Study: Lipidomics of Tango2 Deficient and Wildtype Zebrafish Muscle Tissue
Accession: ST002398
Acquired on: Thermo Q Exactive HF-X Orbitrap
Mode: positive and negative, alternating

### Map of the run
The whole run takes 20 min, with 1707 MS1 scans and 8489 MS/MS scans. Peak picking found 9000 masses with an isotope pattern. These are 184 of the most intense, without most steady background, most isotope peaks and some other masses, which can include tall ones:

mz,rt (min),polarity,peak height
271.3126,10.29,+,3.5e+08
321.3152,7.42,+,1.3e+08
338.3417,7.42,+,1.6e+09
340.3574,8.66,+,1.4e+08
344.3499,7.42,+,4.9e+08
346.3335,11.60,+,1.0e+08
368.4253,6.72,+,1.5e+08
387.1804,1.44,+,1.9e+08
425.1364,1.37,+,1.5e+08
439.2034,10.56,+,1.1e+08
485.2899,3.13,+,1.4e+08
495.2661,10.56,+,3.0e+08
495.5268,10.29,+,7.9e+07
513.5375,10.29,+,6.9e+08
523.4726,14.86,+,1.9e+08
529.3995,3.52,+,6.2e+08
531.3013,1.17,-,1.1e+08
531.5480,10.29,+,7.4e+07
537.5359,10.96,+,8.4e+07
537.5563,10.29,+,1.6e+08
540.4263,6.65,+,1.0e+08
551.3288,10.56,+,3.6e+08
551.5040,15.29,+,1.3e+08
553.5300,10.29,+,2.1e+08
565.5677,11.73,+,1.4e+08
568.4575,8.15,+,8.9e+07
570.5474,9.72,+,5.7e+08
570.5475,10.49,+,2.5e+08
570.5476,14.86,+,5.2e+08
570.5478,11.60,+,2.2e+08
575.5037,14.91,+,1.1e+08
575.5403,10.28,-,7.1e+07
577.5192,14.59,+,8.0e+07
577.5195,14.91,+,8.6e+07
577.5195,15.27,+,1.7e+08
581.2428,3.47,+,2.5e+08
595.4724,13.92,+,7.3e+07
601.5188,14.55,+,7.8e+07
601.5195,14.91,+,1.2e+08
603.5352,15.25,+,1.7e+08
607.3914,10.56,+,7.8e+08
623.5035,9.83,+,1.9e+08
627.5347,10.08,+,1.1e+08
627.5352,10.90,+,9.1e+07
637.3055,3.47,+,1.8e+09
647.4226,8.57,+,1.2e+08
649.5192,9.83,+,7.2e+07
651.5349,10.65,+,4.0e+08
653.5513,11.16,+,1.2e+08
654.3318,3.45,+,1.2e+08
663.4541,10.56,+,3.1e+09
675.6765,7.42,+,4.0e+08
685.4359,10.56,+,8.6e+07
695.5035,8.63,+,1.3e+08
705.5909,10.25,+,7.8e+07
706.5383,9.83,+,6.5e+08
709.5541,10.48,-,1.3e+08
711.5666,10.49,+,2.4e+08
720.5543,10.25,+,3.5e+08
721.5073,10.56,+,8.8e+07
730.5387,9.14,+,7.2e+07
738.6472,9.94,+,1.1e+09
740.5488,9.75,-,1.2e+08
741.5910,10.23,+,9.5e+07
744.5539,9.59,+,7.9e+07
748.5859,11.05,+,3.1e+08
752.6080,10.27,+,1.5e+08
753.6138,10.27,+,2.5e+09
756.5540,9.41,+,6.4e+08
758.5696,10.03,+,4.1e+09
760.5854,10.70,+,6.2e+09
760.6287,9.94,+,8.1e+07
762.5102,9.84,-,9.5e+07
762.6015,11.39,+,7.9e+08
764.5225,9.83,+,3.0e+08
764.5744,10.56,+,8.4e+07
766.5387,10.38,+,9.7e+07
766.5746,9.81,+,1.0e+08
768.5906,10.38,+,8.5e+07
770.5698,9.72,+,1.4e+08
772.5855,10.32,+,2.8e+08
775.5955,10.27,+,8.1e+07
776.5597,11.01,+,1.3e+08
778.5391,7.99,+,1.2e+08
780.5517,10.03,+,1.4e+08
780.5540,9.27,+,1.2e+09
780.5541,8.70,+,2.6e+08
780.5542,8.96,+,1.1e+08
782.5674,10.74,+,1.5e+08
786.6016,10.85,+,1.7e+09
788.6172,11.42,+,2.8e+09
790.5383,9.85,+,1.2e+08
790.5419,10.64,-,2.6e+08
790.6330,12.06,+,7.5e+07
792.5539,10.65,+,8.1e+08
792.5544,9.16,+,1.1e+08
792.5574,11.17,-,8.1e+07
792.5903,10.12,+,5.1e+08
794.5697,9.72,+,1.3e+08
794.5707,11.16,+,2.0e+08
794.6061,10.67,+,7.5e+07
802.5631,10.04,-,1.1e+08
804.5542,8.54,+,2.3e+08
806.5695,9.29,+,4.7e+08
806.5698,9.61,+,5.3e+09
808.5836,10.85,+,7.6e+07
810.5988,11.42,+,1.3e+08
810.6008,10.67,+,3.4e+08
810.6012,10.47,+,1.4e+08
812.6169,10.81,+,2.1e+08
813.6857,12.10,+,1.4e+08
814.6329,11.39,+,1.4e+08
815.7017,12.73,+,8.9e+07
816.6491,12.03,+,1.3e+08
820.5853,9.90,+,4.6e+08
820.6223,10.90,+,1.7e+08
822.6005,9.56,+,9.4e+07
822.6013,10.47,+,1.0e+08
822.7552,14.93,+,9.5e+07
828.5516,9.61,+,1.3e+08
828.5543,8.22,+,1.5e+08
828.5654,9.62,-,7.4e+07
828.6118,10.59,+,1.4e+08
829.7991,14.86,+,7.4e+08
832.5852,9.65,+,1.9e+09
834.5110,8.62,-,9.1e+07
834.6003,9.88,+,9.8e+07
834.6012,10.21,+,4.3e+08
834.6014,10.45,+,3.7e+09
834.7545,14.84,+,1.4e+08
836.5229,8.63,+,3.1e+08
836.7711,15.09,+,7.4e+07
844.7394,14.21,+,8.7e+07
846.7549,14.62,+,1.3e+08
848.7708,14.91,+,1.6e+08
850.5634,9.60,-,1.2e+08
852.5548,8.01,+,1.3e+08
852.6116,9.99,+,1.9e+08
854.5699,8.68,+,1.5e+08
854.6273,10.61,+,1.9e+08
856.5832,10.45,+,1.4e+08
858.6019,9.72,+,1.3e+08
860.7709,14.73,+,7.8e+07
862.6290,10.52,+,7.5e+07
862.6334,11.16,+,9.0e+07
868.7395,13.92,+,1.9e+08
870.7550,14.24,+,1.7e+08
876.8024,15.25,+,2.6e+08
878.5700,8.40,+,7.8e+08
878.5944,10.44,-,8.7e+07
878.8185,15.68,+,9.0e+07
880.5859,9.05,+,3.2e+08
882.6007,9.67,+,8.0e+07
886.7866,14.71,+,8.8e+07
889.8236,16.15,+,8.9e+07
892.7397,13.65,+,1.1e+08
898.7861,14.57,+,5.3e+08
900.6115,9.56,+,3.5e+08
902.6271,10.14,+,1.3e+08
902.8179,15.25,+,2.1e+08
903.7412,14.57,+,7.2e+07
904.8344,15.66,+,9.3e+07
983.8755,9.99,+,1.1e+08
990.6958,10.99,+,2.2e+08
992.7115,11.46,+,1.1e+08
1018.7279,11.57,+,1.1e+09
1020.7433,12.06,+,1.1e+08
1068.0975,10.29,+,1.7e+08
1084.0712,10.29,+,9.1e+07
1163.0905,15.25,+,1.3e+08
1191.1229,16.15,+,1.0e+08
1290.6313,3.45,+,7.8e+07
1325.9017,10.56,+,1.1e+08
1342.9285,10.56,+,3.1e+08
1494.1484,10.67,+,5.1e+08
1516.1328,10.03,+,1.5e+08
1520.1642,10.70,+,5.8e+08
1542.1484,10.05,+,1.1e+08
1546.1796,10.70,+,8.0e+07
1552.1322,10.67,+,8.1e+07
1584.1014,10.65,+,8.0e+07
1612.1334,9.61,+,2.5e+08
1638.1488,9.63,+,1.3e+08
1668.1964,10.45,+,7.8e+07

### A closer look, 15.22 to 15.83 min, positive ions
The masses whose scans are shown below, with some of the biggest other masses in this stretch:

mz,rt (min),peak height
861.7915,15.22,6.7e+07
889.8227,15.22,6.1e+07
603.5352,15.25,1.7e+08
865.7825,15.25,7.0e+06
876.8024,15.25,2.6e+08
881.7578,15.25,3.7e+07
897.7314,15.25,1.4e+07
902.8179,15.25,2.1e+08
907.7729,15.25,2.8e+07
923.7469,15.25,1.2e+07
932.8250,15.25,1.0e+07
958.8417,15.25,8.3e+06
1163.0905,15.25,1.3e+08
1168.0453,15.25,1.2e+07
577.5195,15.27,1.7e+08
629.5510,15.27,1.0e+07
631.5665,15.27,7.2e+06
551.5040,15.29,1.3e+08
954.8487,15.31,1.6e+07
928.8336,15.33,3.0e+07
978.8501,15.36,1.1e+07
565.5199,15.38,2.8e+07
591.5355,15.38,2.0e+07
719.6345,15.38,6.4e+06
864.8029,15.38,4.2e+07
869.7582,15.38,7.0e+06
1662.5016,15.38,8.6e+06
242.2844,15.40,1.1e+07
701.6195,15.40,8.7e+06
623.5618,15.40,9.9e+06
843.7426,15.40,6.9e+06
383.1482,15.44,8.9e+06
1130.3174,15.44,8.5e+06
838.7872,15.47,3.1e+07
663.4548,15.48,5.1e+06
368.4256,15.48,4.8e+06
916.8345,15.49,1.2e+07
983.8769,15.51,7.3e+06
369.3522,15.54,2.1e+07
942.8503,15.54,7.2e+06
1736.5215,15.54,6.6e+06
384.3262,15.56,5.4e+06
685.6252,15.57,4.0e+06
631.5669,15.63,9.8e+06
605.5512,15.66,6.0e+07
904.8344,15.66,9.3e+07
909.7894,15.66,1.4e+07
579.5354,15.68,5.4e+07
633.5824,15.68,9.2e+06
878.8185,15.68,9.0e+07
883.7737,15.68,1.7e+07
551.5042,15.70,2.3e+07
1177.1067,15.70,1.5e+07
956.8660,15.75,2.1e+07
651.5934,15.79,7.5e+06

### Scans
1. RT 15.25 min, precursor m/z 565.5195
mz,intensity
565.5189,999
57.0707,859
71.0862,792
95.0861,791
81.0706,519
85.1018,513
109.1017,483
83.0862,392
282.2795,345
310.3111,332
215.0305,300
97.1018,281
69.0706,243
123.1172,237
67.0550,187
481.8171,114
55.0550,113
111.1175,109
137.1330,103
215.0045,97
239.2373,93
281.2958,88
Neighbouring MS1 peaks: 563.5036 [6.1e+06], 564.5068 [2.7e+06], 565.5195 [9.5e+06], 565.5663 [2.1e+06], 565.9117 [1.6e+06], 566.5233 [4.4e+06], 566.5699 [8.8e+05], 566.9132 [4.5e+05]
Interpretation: Tentative composition C36H69O4+.
Fragment ions: 565.5189 = C36H69O4+ (precursor); 239.2373 = C16H31O+; 137.1330 = C10H17+; 123.1172 = C9H15+; 111.1175 = C8H15+; 109.1017 = C8H13+; 97.1018 = C7H13+; 95.0861 = C7H11+; 85.1018 = C6H13+; 83.0862 = C6H11+; 81.0706 = C6H9+; 71.0862 = C5H11+; 69.0706 = C5H9+; 67.0550 = C5H7+; 57.0707 = C4H9+; 55.0550 = C4H7+

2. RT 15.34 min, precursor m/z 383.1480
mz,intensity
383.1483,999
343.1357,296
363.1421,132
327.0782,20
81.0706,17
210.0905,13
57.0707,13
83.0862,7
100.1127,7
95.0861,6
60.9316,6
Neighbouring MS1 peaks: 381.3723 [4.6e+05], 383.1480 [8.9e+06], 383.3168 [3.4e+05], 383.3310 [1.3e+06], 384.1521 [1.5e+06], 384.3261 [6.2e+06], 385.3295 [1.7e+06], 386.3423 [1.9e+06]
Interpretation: Mass differences fit HF to 363.1421. By mass alone: 81.0706 C6H9+.

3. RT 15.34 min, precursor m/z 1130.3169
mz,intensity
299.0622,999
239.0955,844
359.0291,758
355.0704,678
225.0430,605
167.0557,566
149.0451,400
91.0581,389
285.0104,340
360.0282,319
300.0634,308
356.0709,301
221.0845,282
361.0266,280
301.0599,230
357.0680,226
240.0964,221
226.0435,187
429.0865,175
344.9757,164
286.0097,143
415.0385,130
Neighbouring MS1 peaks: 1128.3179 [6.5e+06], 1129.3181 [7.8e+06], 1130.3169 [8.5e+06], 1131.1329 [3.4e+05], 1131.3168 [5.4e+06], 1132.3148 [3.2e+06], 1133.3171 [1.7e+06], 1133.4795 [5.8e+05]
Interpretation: By mass alone: 149.0451 C5H9O5+.

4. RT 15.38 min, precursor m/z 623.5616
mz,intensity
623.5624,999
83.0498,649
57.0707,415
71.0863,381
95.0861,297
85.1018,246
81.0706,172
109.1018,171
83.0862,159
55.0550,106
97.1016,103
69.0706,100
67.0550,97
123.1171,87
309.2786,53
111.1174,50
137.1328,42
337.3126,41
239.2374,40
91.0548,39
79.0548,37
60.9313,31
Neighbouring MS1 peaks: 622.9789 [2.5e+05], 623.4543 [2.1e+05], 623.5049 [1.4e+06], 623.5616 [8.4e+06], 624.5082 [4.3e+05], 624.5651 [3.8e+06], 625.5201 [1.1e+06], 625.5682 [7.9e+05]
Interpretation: [M+H-H2O]+ of C39H76O6; a weak lead is CCCCCCCCCCCCCCCCCC(=O)OCC(CO)(CO)COC(=O)CCCCCCCCCCCCCCC or something close to it. (p = 0.67).
Fragment ions: 623.5624 = C39H75O5+ (precursor); 337.3126 = C22H41O2+; 239.2374 = C16H31O+; 137.1328 = C10H17+; 123.1171 = C9H15+; 111.1174 = C8H15+; 109.1018 = C8H13+; 97.1016 = C7H13+; 95.0861 = C7H11+; 91.0548 = C7H7+; 85.1018 = C6H13+; 83.0862 = C6H11+; 83.0498 = C5H7O+; 81.0706 = C6H9+; 79.0548 = C6H7+; 71.0863 = C5H11+; 69.0706 = C5H9+; 67.0550 = C5H7+; 57.0707 = C4H9+; 55.0550 = C4H7+

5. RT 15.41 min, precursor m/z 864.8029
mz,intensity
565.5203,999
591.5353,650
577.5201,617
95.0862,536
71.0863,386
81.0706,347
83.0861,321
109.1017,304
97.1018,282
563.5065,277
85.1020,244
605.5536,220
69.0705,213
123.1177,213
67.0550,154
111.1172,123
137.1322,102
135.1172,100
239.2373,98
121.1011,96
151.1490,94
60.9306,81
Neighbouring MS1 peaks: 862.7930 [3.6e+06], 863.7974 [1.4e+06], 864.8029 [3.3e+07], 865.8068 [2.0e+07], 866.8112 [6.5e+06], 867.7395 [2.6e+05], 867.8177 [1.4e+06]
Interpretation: [M+NH4]+ of TG 51:1, C54H102O6 (rule-based lipid annotation).
Fragment ions: 605.5536 = C39H73O4+; 591.5353 = C38H71O4+; 577.5201 = C37H69O4+; 565.5203 = C36H69O4+; 563.5065 = C36H67O4+; 239.2373 = C16H31O+; 151.1490 = C11H19+; 137.1322 = C10H17+; 135.1172 = C10H15+; 123.1177 = C9H15+; 121.1011 = C9H13+; 111.1172 = C8H15+; 109.1017 = C8H13+; 97.1018 = C7H13+; 95.0862 = C7H11+; 85.1020 = C6H13+; 83.0861 = C6H11+; 81.0706 = C6H9+; 71.0863 = C5H11+; 69.0705 = C5H9+; 67.0550 = C5H7+

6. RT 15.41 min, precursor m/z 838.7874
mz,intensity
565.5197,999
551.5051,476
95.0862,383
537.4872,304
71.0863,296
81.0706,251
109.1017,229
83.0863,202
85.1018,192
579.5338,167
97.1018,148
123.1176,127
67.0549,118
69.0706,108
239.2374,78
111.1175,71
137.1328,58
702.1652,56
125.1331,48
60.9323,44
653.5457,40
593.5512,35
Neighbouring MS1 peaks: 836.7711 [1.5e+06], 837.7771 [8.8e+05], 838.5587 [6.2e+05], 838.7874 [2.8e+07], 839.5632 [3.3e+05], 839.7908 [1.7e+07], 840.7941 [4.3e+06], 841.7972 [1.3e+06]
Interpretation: [M+NH4]+ of TG 49:0, C52H100O6 (rule-based lipid annotation).
Fragment ions: 565.5197 = C36H69O4+; 551.5051 = C35H67O4+; 239.2374 = C16H31O+; 137.1328 = C10H17+; 125.1331 = C9H17+; 123.1176 = C9H15+; 111.1175 = C8H15+; 109.1017 = C8H13+; 97.1018 = C7H13+; 95.0862 = C7H11+; 85.1018 = C6H13+; 83.0863 = C6H11+; 81.0706 = C6H9+; 71.0863 = C5H11+; 69.0706 = C5H9+; 67.0549 = C5H7+

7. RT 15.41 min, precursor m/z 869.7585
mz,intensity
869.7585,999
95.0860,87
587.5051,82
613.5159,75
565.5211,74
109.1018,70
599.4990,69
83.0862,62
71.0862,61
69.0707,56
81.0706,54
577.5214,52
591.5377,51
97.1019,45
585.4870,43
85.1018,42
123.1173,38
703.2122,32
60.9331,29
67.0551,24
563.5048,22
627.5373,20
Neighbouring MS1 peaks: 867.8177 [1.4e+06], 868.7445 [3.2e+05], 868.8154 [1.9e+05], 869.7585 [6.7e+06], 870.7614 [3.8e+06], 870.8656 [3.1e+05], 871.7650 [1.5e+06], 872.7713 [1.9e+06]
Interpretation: Elutes with scan 5, and together they fit one molecule, C54H102O6, as [M+NH4]+ there and [M+Na]+ here. The ion is then C54H102NaO6+.
Fragment ions: 869.7585 = C54H102NaO6+ (precursor); 627.5373 = C39H72NaO4+; 591.5377 = C38H71O4+; 585.4870 = C36H66NaO4+; 123.1173 = C9H15+; 109.1018 = C8H13+; 97.1019 = C7H13+; 95.0860 = C7H11+; 85.1018 = C6H13+; 83.0862 = C6H11+; 81.0706 = C6H9+; 71.0862 = C5H11+; 69.0707 = C5H9+; 67.0551 = C5H7+

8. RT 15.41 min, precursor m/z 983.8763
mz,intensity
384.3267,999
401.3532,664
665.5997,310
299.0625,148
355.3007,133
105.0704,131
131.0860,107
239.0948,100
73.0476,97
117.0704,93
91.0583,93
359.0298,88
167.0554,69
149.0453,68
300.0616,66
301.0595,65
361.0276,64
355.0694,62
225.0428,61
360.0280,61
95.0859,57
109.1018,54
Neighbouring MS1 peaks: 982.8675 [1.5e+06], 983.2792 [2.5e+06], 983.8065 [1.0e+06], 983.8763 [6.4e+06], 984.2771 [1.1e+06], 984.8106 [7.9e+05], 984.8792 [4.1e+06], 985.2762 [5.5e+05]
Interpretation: The ion is C62H115N2O6+. This ion alone may not settle the call. (p = 0.94).
Fragment ions: 665.5997 = C44H77N2O2+; 401.3532 = C26H45N2O+; 384.3267 = C26H42NO+; 355.3007 = C25H39O+; 167.0554 = C5H11O6+; 149.0453 = C5H9O5+; 131.0860 = C10H11+; 117.0704 = C9H9+; 109.1018 = C8H13+; 105.0704 = C8H9+; 95.0859 = C7H11+

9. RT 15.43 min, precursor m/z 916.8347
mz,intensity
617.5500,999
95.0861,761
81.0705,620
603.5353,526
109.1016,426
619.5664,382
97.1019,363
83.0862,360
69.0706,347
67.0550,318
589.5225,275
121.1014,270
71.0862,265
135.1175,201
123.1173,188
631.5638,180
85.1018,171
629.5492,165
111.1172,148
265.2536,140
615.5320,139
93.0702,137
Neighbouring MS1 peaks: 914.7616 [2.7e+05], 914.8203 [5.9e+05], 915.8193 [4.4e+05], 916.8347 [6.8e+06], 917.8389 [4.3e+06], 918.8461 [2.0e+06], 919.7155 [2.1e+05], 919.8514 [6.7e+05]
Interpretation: triacylglycerol; TG 55:3; C58H106O6; [M+NH4]+. Sum composition; the individual chains are not resolved.
Fragment ions: 619.5664 = C40H75O4+; 603.5353 = C39H71O4+; 589.5225 = C38H69O4+; 265.2536 = C18H33O+; 135.1175 = C10H15+; 123.1173 = C9H15+; 121.1014 = C9H13+; 111.1172 = C8H15+; 109.1016 = C8H13+; 97.1019 = C7H13+; 95.0861 = C7H11+; 93.0702 = C7H9+; 85.1018 = C6H13+; 83.0862 = C6H11+; 81.0705 = C6H9+; 71.0862 = C5H11+; 69.0706 = C5H9+; 67.0550 = C5H7+

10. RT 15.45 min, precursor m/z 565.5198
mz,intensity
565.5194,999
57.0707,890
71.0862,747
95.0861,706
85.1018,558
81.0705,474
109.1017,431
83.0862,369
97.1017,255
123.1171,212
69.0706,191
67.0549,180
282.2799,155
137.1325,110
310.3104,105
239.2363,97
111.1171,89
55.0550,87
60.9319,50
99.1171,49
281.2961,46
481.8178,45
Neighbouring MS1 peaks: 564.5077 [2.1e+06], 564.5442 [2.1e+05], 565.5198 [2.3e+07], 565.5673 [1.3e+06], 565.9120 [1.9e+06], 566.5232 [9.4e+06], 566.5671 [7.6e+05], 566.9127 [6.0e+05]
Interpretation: Appears at about the same time as scan 5, whose fragments include this mass, so it may be a piece formed before the scan. Going by this scan only: The ion is C36H69O4+. (p = 0.93). Likely class: Glycerolipids.
Fragment ions: 565.5194 = C36H69O4+ (precursor); 137.1325 = C10H17+; 123.1171 = C9H15+; 111.1171 = C8H15+; 109.1017 = C8H13+; 99.1171 = C7H15+; 97.1017 = C7H13+; 95.0861 = C7H11+; 85.1018 = C6H13+; 83.0862 = C6H11+; 81.0705 = C6H9+; 71.0862 = C5H11+; 69.0706 = C5H9+; 67.0549 = C5H7+; 57.0707 = C4H9+; 55.0550 = C4H7+

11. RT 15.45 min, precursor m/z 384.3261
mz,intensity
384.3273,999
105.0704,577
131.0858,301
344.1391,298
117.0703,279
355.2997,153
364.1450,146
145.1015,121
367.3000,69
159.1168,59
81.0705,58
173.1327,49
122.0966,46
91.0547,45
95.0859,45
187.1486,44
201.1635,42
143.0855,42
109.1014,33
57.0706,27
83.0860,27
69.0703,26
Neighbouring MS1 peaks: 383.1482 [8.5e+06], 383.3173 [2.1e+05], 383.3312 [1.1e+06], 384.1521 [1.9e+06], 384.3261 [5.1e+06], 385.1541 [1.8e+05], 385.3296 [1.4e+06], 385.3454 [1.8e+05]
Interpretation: Tentative composition C26H42NO+. (p = 0.76).
Fragment ions: 384.3273 = C26H42NO+ (precursor); 367.3000 = C26H39O+ (loss of NH3); 355.2997 = C25H39O+ (loss of CH3N); 187.1486 = C14H19+ (loss of C12H23NO); 173.1327 = C13H17+; 159.1168 = C12H15+; 145.1015 = C11H13+; 143.0855 = C11H11+; 131.0858 = C10H11+; 122.0966 = C8H12N+; 117.0703 = C9H9+; 109.1014 = C8H13+; 105.0704 = C8H9+; 95.0859 = C7H11+; 91.0547 = C7H7+; 83.0860 = C6H11+; 81.0705 = C6H9+; 69.0703 = C5H9+; 57.0706 = C4H9+

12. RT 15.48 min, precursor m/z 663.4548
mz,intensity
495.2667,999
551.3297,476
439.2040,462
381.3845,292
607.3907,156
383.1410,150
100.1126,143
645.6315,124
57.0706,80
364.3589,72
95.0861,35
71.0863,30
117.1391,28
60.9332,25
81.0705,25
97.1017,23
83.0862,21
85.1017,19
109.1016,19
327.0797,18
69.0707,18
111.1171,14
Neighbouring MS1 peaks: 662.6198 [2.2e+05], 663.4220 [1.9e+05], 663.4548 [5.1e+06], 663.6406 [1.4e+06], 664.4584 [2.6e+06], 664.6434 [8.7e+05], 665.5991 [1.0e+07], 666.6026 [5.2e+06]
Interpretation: [M+H]+ of C42H63O4P; probably Tris(2,4-di-tert-butylphenyl)phosphate, CC(C)(C)c1ccc(OP(=O)(Oc2ccc(C(C)(C)C)cc2C(C)(C)C)Oc2ccc(C(C)(C)C)cc2C(C)(C)C)c(C(C)(C)C)c1 or a near isomer. (p = 0.78). Likely class: Organic phosphoric acids and derivatives.
Possible structures for C42H63O4P [M+H]+ (probability): Tris(2,4-di-tert-butylphenyl)phosphate, CC(C)(C)c1ccc(OP(=O)(Oc2ccc(C(C)(C)C)cc2C(C)(C)C)Oc2ccc(C(C)(C)C)cc2C(C)(C)C)c(C(C)(C)C)c1 (0.41); tris(3,5-ditert-butylphenyl) phosphate, CC(C)(C)c1cc(OP(=O)(Oc2cc(C(C)(C)C)cc(C(C)(C)C)c2)Oc2cc(C(C)(C)C)cc(C(C)(C)C)c2)cc(C(C)(C)C)c1 (0.03); not listed (0.56)
Fragment ions: 551.3297 = C34H48O4P+ (loss of C8H16); 495.2667 = C30H40O4P+ (loss of C12H24); 439.2040 = C26H32O4P+; 383.1410 = C22H24O4P+; 57.0706 = C4H9+

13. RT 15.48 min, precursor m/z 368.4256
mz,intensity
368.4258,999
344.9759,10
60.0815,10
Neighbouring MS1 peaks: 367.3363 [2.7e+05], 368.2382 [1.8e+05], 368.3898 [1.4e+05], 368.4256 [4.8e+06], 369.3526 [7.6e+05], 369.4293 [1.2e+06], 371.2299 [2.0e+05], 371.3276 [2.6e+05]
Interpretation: Tentative composition C25H54N+.

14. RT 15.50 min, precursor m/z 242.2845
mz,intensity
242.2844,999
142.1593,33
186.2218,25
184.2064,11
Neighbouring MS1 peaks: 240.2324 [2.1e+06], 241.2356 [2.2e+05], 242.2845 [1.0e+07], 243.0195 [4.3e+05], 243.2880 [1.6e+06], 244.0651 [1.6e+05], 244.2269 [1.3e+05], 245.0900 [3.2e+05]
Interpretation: [M]+ of C16H36N; probably Tetrabutylammonium, CCCC[N+](CCCC)(CCCC)CCCC or a near isomer. (p = 0.88). Likely class: Organonitrogen compounds.
Possible structures for C16H36N [M]+ (probability): Tetrabutylammonium, CCCC[N+](CCCC)(CCCC)CCCC (0.48); not listed (0.52)
Fragment ions: 242.2844 = C16H36N+ (precursor); 186.2218 = C12H28N+ (loss of C4H8); 184.2064 = C12H26N+ (loss of C4H10); 142.1593 = C9H20N+ (loss of C7H16)

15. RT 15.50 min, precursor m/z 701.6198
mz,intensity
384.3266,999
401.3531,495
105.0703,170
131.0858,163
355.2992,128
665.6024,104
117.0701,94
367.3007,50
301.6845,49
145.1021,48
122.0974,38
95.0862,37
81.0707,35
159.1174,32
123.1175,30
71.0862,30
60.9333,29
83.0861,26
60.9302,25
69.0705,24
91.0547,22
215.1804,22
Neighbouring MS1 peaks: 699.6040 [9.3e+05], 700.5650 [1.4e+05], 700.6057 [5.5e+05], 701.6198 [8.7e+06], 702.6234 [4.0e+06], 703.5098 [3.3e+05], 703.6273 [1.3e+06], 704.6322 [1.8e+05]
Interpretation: Tentative composition C44H81N2O4+. (p = 0.67). Likely class: Fatty Acyls.
Possible structures for C44H80N2O4 [M+H]+ (probability): CCCCCCC(O)CCCCCCCCCCC(=O)NCc1cccc(CNC(=O)CCCCCCCCCCC(O)CCCCCC)c1 (0.33); not listed (0.67)
Fragment ions: 665.6024 = C44H77N2O2+ (loss of 2 H2O); 401.3531 = C26H45N2O+; 384.3266 = C26H42NO+; 367.3007 = C26H39O+; 145.1021 = C11H13+; 131.0858 = C10H11+; 117.0701 = C9H9+; 105.0703 = C8H9+

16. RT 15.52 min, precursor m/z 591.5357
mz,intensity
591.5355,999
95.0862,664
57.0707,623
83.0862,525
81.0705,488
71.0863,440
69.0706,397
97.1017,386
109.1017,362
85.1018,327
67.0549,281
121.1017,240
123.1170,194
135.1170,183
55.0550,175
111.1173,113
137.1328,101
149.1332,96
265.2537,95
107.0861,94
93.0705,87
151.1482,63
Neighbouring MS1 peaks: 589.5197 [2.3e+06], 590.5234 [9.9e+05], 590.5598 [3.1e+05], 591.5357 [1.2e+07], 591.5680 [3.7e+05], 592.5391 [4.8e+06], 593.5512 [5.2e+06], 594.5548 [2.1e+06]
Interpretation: Comes out with scan 5, whose fragments include this mass, so it may be a piece formed before the scan. From this scan alone: The ion is C38H71O4+. (p = 1.00). Likely class: Glycerolipids.
Fragment ions: 591.5355 = C38H71O4+ (precursor); 265.2537 = C18H33O+; 151.1482 = C11H19+; 149.1332 = C11H17+; 137.1328 = C10H17+; 135.1170 = C10H15+; 123.1170 = C9H15+; 121.1017 = C9H13+; 111.1173 = C8H15+; 109.1017 = C8H13+; 107.0861 = C8H11+; 97.1017 = C7H13+; 95.0862 = C7H11+; 93.0705 = C7H9+; 85.1018 = C6H13+; 83.0862 = C6H11+; 81.0705 = C6H9+; 71.0863 = C5H11+; 69.0706 = C5H9+; 67.0549 = C5H7+; 57.0707 = C4H9+; 55.0550 = C4H7+

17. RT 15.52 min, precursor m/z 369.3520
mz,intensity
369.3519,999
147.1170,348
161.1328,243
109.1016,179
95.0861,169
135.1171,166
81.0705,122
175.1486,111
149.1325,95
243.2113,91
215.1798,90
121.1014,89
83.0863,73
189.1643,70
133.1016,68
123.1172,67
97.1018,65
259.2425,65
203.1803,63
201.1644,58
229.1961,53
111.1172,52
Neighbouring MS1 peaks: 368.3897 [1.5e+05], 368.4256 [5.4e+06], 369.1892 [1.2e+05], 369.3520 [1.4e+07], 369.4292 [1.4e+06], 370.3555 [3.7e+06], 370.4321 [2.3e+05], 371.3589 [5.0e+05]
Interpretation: The ion is C27H45+. (p = 1.00). Likely class: Steroids and steroid derivatives.
Fragment ions: 369.3519 = C27H45+ (precursor); 259.2425 = C19H31+ (loss of C8H14); 243.2113 = C18H27+ (loss of C9H18); 229.1961 = C17H25+ (loss of C10H20); 215.1798 = C16H23+ (loss of C11H22); 203.1803 = C15H23+ (loss of C12H22); 201.1644 = C15H21+ (loss of C12H24); 189.1643 = C14H21+ (loss of C13H24); 175.1486 = C13H19+ (loss of C14H26); 161.1328 = C12H17+; 149.1325 = C11H17+; 147.1170 = C11H15+; 135.1171 = C10H15+; 133.1016 = C10H13+; 123.1172 = C9H15+; 121.1014 = C9H13+; 111.1172 = C8H15+; 109.1016 = C8H13+; 97.1018 = C7H13+; 95.0861 = C7H11+; 83.0863 = C6H11+; 81.0705 = C6H9+

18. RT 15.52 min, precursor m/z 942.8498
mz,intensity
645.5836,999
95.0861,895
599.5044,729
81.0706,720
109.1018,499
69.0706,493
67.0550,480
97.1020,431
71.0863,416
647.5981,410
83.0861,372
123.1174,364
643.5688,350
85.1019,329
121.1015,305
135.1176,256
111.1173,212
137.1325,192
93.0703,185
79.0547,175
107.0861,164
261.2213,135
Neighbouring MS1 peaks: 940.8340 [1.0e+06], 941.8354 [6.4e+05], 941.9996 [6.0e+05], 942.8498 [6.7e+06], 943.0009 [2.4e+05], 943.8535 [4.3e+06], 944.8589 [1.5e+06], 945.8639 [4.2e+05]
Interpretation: triacylglycerol; TG 57:4; C60H108O6; [M+NH4]+.
Fragment ions: 647.5981 = C42H79O4+; 645.5836 = C42H77O4+; 643.5688 = C42H75O4+; 599.5044 = C39H67O4+; 137.1325 = C10H17+; 135.1176 = C10H15+; 123.1174 = C9H15+; 121.1015 = C9H13+; 111.1173 = C8H15+; 109.1018 = C8H13+; 107.0861 = C8H11+; 97.1020 = C7H13+; 95.0861 = C7H11+; 93.0703 = C7H9+; 85.1019 = C6H13+; 83.0861 = C6H11+; 81.0706 = C6H9+; 79.0547 = C6H7+; 71.0863 = C5H11+; 69.0706 = C5H9+; 67.0550 = C5H7+

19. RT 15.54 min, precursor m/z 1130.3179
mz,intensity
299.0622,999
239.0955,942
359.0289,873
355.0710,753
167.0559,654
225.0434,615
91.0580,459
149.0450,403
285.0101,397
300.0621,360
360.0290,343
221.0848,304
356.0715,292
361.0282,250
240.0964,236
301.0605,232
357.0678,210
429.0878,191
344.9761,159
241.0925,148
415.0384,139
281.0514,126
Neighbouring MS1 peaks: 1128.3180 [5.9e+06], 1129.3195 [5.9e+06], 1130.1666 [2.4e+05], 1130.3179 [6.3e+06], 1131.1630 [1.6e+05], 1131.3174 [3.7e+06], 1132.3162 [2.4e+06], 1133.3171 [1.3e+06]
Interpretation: Not annotated.

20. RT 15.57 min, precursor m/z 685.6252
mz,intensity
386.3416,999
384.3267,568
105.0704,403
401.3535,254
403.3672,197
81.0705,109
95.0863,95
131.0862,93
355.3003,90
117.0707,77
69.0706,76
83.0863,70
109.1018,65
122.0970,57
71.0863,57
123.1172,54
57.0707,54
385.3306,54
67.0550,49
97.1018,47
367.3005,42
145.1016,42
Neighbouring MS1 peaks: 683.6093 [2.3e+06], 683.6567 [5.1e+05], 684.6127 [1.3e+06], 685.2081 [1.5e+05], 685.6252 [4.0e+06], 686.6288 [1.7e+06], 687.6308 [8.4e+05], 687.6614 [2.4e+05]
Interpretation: Tentative composition C44H81N2O3+. (p = 0.67).
Possible structures for C44H80N2O3 [M+H]+ (probability): CCCCCCCCCCCCCCCCCC(=O)NCc1cccc(CNC(=O)CCCCCCCCCCC(O)CCCCCC)c1 (0.15); CCCCCCCCCCCCCCCCCC(=O)NCc1ccc(CNC(=O)CCCCCCCCCCC(O)CCCCCC)cc1 (in silico) (0.04); not listed (0.81)
Fragment ions: 401.3535 = C26H45N2O+; 384.3267 = C26H42NO+; 367.3005 = C26H39O+; 355.3003 = C25H39O+; 145.1016 = C11H13+; 131.0862 = C10H11+; 123.1172 = C9H15+; 122.0970 = C8H12N+; 117.0707 = C9H9+; 109.1018 = C8H13+; 105.0704 = C8H9+; 97.1018 = C7H13+; 95.0863 = C7H11+; 83.0863 = C6H11+; 81.0705 = C6H9+; 71.0863 = C5H11+; 69.0706 = C5H9+; 67.0550 = C5H7+; 57.0707 = C4H9+

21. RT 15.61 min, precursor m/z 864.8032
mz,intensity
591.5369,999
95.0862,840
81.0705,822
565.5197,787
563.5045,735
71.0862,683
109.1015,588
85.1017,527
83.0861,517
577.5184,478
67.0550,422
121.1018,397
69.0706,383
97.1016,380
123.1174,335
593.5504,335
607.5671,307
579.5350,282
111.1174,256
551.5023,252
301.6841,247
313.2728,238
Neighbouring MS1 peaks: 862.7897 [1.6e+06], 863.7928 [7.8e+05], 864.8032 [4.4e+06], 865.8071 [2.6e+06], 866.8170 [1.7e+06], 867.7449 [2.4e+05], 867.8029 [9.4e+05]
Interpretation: The ion is C54H106NO6+. (p = 1.00). Likely class: Glycerolipids.
Fragment ions: 607.5671 = C39H75O4+; 591.5369 = C38H71O4+; 579.5350 = C37H71O4+; 565.5197 = C36H69O4+; 563.5045 = C36H67O4+; 123.1174 = C9H15+; 121.1018 = C9H13+; 111.1174 = C8H15+; 109.1015 = C8H13+; 97.1016 = C7H13+; 95.0862 = C7H11+; 85.1017 = C6H13+; 83.0861 = C6H11+; 81.0705 = C6H9+; 71.0862 = C5H11+; 69.0706 = C5H9+; 67.0550 = C5H7+

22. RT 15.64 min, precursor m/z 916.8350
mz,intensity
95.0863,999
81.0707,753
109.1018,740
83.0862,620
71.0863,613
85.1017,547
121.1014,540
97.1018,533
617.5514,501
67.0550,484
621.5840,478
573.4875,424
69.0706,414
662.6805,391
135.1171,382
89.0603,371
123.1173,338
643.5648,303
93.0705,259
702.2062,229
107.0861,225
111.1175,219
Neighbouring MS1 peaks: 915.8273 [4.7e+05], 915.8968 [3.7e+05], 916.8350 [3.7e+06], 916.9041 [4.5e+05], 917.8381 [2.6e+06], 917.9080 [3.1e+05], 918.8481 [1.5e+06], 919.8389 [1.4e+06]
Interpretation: The ion is C58H110NO6+. (p = 0.99). Likely class: Glycerolipids.
Fragment ions: 621.5840 = C40H77O4+; 617.5514 = C40H73O4+; 135.1171 = C10H15+; 123.1173 = C9H15+; 121.1014 = C9H13+; 111.1175 = C8H15+; 109.1018 = C8H13+; 107.0861 = C8H11+; 97.1018 = C7H13+; 95.0863 = C7H11+; 93.0705 = C7H9+; 85.1017 = C6H13+; 83.0862 = C6H11+; 81.0707 = C6H9+; 71.0863 = C5H11+; 69.0706 = C5H9+; 67.0550 = C5H7+

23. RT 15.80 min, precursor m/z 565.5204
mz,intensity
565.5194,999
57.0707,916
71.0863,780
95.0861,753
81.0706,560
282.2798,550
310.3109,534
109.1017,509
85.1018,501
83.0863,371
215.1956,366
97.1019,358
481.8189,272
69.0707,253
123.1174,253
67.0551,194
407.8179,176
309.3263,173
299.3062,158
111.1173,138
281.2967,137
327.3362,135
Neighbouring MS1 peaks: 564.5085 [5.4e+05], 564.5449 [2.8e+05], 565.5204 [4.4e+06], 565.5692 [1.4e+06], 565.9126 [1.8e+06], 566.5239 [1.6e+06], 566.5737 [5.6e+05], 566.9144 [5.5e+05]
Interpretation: This mass peaks at the same time as that of scan 5, which has this ion among its fragments, so it may be a piece broken off in the ion source. Without that clue: Tentative composition C36H69O4+.
Fragment ions: 565.5194 = C36H69O4+ (precursor); 123.1174 = C9H15+; 111.1173 = C8H15+; 109.1017 = C8H13+; 97.1019 = C7H13+; 95.0861 = C7H11+; 85.1018 = C6H13+; 83.0863 = C6H11+; 81.0706 = C6H9+; 71.0863 = C5H11+; 69.0707 = C5H9+; 67.0551 = C5H7+; 57.0707 = C4H9+

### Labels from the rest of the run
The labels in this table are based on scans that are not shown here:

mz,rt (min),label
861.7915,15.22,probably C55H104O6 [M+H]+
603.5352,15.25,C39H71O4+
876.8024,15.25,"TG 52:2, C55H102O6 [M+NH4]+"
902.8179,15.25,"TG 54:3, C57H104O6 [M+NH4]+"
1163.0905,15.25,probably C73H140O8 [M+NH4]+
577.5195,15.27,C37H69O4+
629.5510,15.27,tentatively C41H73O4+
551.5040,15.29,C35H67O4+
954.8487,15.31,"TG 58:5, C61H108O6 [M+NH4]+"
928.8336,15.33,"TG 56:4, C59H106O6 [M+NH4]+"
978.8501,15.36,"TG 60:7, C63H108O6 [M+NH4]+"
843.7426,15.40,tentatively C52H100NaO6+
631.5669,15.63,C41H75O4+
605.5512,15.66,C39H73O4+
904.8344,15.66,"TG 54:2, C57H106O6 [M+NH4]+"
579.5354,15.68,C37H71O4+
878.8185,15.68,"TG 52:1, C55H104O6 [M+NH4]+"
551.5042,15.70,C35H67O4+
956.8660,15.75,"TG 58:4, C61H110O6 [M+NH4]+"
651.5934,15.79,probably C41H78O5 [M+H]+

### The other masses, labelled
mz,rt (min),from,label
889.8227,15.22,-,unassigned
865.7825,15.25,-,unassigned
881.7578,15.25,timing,probably [M+Na]+ of the molecule that gives 876.8024 (TG 52:2)
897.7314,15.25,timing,probably [M+K]+ of the molecule that gives 876.8024 (TG 52:2)
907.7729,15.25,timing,probably [M+Na]+ of the molecule that gives 902.8179 (TG 54:3)
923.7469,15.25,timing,probably [M+K]+ of the molecule that gives 902.8179 (TG 54:3)
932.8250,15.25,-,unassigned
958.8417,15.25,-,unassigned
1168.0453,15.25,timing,probably [M+Na]+ of the molecule that gives 1163.0905 (C73H140O8)
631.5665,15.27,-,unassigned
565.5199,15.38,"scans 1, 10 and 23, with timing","C36H69O4+, probably an in-source fragment of the molecule that gives 864.8029 (TG 51:1)"
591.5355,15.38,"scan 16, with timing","C38H71O4+, probably an in-source fragment of the molecule that gives 864.8029 (TG 51:1)"
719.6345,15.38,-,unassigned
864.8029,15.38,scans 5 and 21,"TG 51:1, C54H102O6 [M+NH4]+"
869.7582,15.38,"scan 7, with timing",probably [M+Na]+ of the molecule that gives 864.8029 (TG 51:1)
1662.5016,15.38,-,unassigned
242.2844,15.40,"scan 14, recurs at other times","likely Tetrabutylammonium or an isomer, C16H36N [M]+, usually a lab contaminant (perhaps background, or a peak's tail)"
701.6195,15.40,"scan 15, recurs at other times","tentatively C44H81N2O4+ (perhaps background, or a peak's tail)"
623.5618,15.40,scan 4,"tentatively CCCCCCCCCCCCCCCCCC(=O)OCC(CO)(CO)COC(=O)CCCCCCCCCCCCCCC or an isomer, C39H76O6 [M+H-H2O]+"
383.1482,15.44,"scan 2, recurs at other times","unassigned (perhaps background, or a peak's tail)"
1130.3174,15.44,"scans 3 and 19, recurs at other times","unassigned (perhaps background, or a peak's tail)"
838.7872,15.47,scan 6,"TG 49:0, C52H100O6 [M+NH4]+"
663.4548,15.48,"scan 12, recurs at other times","likely Tris(2,4-di-tert-butylphenyl)phosphate or an isomer, C42H63O4P [M+H]+, usually a lab contaminant (perhaps background, or a peak's tail)"
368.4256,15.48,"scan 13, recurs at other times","tentatively C25H54N+ (perhaps background, or a peak's tail)"
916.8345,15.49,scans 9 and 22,"TG 55:3, C58H106O6 [M+NH4]+"
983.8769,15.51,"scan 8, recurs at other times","probably C62H115N2O6+ (perhaps background, or a peak's tail)"
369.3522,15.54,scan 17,C27H45+
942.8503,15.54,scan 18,"TG 57:4, C60H108O6 [M+NH4]+"
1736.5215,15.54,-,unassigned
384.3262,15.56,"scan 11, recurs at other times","tentatively C26H42NO+ (perhaps background, or a peak's tail)"
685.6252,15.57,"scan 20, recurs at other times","tentatively C44H81N2O3+ (perhaps background, or a peak's tail)"
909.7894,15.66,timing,probably [M+Na]+ of the molecule that gives 904.8344 (TG 54:2)
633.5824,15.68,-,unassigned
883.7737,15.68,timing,probably [M+Na]+ of the molecule that gives 878.8185 (TG 52:1)
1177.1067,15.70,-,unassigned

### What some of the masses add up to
- At 15.25 min, 3 masses probably come from one molecule, TG 52:2 (C55H102O6): 876.8024 [M+NH4]+, 881.7578 [M+Na]+ and 897.7314 [M+K]+.
- At 15.25 min, 3 masses probably come from one molecule, TG 54:3 (C57H104O6): 902.8179 [M+NH4]+, 907.7729 [M+Na]+ and 923.7469 [M+K]+.
- At 15.25 min, 2 masses probably come from one molecule, C73H140O8: 1163.0905 [M+NH4]+ and 1168.0453 [M+Na]+.
- At 15.38 min, 4 masses probably come from one molecule, TG 51:1 (C54H102O6): 864.8029 [M+NH4]+, 869.7582 [M+Na]+, 565.5199 fragment and 591.5355 fragment.
- At 15.66 min, 2 masses probably come from one molecule, TG 54:2 (C57H106O6): 904.8344 [M+NH4]+ and 909.7894 [M+Na]+.
- At 15.68 min, 2 masses probably come from one molecule, TG 52:1 (C55H104O6): 878.8185 [M+NH4]+ and 883.7737 [M+Na]+.